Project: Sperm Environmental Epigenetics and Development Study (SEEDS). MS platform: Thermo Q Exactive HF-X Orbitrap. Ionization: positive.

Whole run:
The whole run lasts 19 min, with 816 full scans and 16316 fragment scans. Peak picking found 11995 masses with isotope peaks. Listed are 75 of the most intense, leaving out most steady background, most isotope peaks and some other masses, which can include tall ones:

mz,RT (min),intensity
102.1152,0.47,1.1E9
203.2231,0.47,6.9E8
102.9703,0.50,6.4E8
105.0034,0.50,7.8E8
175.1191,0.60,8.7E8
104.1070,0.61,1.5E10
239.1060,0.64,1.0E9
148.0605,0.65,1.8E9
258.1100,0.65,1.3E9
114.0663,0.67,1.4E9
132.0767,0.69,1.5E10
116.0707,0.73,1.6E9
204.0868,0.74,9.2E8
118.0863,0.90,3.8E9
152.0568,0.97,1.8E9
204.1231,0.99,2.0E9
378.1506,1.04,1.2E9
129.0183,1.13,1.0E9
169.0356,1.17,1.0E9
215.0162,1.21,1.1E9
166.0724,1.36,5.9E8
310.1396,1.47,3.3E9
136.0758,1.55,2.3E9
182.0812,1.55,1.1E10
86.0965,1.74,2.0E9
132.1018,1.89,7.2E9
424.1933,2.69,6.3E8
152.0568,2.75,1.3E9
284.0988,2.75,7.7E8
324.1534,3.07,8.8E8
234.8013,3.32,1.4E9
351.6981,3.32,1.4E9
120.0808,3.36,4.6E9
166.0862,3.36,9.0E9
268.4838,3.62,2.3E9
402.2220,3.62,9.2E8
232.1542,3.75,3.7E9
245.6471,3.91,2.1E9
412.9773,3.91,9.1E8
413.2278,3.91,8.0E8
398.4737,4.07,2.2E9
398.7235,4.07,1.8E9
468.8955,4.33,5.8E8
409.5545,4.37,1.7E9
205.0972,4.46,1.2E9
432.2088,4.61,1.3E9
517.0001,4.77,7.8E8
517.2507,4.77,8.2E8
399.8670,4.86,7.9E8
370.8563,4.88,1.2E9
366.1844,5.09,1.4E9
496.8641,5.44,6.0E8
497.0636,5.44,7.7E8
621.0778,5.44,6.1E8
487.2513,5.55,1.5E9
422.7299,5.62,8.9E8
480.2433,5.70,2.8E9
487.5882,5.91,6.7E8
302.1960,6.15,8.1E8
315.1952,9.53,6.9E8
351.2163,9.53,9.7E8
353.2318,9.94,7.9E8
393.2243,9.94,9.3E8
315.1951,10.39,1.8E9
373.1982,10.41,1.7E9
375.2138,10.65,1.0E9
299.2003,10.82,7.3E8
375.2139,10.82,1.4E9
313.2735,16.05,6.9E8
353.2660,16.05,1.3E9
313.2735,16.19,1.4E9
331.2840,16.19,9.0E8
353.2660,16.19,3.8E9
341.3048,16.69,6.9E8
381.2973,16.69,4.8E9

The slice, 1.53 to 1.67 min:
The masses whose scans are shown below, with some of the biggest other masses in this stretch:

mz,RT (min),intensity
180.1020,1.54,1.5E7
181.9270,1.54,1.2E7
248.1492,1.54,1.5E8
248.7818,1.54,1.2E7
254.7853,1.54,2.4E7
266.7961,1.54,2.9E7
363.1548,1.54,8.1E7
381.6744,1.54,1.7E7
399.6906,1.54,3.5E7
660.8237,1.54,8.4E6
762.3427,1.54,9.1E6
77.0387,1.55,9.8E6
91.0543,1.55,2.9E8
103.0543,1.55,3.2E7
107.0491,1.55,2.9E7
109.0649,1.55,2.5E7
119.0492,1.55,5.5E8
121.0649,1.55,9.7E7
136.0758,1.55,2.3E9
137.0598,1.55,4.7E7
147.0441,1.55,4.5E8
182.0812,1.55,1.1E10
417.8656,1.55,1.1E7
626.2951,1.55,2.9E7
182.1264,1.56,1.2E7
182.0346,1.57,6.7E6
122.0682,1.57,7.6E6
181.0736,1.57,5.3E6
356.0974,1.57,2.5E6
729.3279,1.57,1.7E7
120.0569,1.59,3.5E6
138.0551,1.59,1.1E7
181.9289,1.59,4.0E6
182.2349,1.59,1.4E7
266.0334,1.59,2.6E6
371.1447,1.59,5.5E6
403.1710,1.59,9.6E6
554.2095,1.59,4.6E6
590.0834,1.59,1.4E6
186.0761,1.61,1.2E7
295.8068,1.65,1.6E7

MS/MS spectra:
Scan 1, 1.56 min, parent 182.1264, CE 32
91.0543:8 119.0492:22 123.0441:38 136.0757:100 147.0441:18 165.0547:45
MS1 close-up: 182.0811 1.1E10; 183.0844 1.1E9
No confident match or formula. The spectrum may be mixed.

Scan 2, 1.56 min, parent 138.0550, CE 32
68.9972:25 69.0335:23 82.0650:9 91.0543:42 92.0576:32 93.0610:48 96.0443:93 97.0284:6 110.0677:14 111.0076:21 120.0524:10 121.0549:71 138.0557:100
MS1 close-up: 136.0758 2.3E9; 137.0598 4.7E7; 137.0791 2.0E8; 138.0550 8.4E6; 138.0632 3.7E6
The ion is C7H8NO2+. Possibly formed in the source. The spectrum may be mixed.

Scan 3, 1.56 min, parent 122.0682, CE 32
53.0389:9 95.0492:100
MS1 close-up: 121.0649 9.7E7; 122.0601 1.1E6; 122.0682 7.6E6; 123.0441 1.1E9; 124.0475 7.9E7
The ion is C8H9O+. The selected precursor is its M+1 isotope peak.

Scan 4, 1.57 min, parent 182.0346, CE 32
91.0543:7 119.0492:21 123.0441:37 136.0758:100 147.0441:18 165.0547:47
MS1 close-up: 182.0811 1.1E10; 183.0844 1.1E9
Low-mass fragments fit 91.0543 C7H7+. The spectrum may be mixed.

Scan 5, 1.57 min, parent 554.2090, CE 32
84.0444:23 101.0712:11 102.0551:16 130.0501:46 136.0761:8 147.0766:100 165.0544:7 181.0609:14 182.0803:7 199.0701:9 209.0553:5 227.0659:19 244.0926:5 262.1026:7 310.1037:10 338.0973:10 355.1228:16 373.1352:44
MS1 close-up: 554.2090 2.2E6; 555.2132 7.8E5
Ion C23H32N5O11+, likely [M+H]+ of C23H31N5O11; structure open. Class: Polypeptides.
Peak assignments:
373.1352 = C14H21N4O8+
310.1037 = C13H16N3O6+
262.1026 = C9H16N3O6+
244.0926 = C9H14N3O5+
227.0659 = C9H11N2O5+
209.0553 = C9H9N2O4+
181.0609 = C8H9N2O3+
165.0544 = C9H9O3+
147.0766 = C5H11N2O3+
136.0761 = C8H10NO+
130.0501 = C5H8NO3+
102.0551 = C4H8NO2+
101.0712 = C4H9N2O+
84.0444 = C4H6NO+
Ranked candidates for C23H31N5O11 [M+H]+:
0.11 NC(=O)CCC(NC(=O)C(CC(=O)O)NC(=O)C(N)CCC(=O)O)C(=O)NC(Cc1ccc(O)cc1)C(=O)O (in silico)
0.03 NC(=O)CCC(NC(=O)CC(NC(=O)C(N)CCC(=O)O)C(=O)NC(Cc1ccc(O)cc1)C(=O)O)C(=O)O (in silico)
0.86 other

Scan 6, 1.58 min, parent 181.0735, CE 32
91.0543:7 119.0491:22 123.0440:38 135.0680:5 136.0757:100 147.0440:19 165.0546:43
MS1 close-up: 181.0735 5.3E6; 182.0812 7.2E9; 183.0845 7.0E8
Low-mass fragments fit 136.0757 C8H10NO+, 123.0440 C7H7O2+, 91.0543 C7H7+. Often a marker: 136.0757 (tyrosine immonium); isomers are possible.

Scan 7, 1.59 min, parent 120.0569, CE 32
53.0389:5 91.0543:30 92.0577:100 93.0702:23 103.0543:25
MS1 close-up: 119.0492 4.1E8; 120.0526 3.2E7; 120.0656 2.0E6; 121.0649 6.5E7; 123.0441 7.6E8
Low-mass fragments fit 103.0543 C8H7+, 91.0543 C7H7+, 53.0389 C4H5+. Often a marker: 91.0543 (benzyl or tropylium); isomers are possible. The spectrum may be mixed.

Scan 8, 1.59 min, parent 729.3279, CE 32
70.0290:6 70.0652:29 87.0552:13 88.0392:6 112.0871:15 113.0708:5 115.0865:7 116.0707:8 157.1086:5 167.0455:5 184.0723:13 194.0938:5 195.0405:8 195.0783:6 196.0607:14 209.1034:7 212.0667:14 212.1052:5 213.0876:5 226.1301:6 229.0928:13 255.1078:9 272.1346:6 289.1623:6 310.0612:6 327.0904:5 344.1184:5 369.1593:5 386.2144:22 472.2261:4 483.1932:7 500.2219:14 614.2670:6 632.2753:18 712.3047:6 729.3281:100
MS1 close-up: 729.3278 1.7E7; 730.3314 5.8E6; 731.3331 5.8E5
Low-mass fragments fit 157.1086 C6H13N4O+, 116.0707 C5H10NO2+, 115.0865 C5H11N2O+, 113.0708 C5H9N2O+, 112.0871 C5H10N3+, 88.0392 C3H6NO2+, 87.0552 C3H7N2O+, 70.0652 C4H8N+, 70.0290 C3H4NO+. Often a marker: 70.0652 (proline immonium); isomers are possible.

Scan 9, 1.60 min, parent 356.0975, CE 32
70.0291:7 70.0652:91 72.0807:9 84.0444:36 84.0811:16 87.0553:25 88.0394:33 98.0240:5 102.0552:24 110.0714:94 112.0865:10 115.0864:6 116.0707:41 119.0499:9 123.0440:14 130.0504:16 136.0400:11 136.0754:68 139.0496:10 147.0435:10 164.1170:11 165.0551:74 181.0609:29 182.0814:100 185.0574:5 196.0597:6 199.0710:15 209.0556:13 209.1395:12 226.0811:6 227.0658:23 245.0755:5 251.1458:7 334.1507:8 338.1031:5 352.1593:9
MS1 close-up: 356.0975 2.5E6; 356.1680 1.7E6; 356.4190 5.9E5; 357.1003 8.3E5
Tentative composition C15H18NO9+.
Peak assignments:
196.0597 = C9H10NO4+
182.0814 = C9H12NO3+
165.0551 = C9H9O3+
147.0435 = C9H7O2+
136.0754 = C8H10NO+
136.0400 = C7H6NO2+
130.0504 = C5H8NO3+
123.0440 = C7H7O2+
119.0499 = C8H7O+
116.0707 = C5H10NO2+
102.0552 = C4H8NO2+
98.0240 = C4H4NO2+
88.0394 = C3H6NO2+
84.0811 = C5H10N+
84.0444 = C4H6NO+
72.0807 = C4H10N+
70.0652 = C4H8N+
70.0291 = C3H4NO+

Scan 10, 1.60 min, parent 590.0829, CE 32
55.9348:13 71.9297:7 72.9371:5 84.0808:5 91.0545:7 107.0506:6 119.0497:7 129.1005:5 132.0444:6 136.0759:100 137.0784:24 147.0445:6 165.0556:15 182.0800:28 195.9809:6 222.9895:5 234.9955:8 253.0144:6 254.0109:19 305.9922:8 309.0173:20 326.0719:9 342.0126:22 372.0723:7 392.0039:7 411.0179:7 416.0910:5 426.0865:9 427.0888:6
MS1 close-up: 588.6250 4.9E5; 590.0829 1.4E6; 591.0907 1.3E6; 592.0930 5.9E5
Low-mass fragments fit 136.0759 C8H10NO+, 91.0545 C7H7+, 84.0808 C5H10N+. Often a marker: 136.0759 (tyrosine immonium); isomers are possible.

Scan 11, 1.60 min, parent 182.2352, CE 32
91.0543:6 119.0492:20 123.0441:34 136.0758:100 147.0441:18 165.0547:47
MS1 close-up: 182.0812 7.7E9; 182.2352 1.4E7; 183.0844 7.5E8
No confident match or formula. The spectrum may be mixed.

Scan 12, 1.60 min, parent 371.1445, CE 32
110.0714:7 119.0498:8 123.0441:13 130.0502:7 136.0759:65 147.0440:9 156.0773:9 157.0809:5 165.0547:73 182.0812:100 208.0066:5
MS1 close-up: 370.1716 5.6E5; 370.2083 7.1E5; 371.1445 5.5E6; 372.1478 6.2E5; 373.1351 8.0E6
Low-mass fragments fit 156.0773 C6H10N3O2+, 136.0759 C8H10NO+, 130.0502 C5H8NO3+, 123.0441 C7H7O2+, 110.0714 C5H8N3+. Often a marker: 136.0759 (tyrosine immonium); isomers are possible.

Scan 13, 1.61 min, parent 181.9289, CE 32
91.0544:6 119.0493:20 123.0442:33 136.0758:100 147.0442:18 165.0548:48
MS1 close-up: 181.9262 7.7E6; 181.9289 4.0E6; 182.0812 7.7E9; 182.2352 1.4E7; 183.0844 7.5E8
No annotation. The spectrum may be mixed.

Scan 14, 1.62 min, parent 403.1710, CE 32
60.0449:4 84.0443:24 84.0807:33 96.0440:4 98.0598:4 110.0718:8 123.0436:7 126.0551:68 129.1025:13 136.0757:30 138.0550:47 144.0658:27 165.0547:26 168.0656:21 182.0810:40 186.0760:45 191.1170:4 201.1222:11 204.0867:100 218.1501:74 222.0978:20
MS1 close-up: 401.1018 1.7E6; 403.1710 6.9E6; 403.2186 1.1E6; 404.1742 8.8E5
Low-mass fragments fit 168.0656 C8H10NO3+, 144.0658 C6H10NO3+, 138.0550 C7H8NO2+, 136.0757 C8H10NO+, 129.1025 C6H13N2O+, 126.0551 C6H8NO2+, 84.0807 C5H10N+, 84.0443 C4H6NO+. Often a marker: 136.0757 (tyrosine immonium), 84.0807 (lysine or pipecolate immonium), 84.0443 (glutamate or glutamine fragment); isomers are possible.

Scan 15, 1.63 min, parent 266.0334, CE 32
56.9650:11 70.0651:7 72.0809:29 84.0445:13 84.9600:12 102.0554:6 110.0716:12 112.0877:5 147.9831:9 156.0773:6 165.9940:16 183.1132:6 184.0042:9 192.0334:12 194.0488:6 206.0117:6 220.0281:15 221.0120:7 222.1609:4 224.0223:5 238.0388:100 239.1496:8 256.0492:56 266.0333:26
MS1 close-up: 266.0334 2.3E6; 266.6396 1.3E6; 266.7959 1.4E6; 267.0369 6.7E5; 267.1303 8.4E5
Probably not a sample metabolite as such: calcium adduct ion, CaC10H12NO5+. A better scan would help confirm this.

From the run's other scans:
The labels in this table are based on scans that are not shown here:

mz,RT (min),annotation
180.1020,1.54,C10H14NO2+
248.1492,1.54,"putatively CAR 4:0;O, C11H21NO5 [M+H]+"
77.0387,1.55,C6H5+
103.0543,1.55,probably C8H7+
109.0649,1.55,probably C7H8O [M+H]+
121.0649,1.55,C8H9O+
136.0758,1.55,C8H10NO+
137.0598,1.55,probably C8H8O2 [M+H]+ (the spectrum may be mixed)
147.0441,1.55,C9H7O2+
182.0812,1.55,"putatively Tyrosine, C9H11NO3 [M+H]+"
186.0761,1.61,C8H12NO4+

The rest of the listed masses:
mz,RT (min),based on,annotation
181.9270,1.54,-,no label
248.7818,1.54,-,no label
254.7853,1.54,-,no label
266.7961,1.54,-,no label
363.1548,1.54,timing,probably [2M+H]+ of the molecule that gives 182.0812 (putatively Tyrosine)
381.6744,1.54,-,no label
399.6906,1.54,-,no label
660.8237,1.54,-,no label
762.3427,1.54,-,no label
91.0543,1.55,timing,probably [M+H-H2O]+ of the molecule that gives 109.0649 (C7H8O)
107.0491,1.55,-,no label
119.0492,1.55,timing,probably [M+H-H2O]+ of the molecule that gives 137.0598 (C8H8O2)
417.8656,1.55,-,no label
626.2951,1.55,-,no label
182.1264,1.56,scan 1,no label
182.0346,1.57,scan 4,no label
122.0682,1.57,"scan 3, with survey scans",probably an isotope peak of 121.0649
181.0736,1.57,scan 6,no label
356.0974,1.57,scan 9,tentatively C15H18NO9+
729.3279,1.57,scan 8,no label
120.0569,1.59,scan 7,no label
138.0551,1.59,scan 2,probably C7H8NO2+ (the spectrum may be mixed)
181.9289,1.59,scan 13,no label
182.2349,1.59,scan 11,no label
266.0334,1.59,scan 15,probably a calcium adduct ion
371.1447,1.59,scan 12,no label
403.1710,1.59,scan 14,no label
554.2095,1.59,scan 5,probably C23H31N5O11 [M+H]+
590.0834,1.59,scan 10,no label
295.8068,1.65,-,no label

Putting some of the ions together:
- At 1.55 min, 2 masses probably come from one molecule, putatively Tyrosine (C9H11NO3): 182.0812 [M+H]+ and 363.1548 [2M+H]+.
- At 1.55 min, 2 masses probably come from one molecule, C8H8O2: 137.0598 [M+H]+ and 119.0492 [M+H-H2O]+.
- At 1.55 min, 2 masses probably come from one molecule, C7H8O: 109.0649 [M+H]+ and 91.0543 [M+H-H2O]+.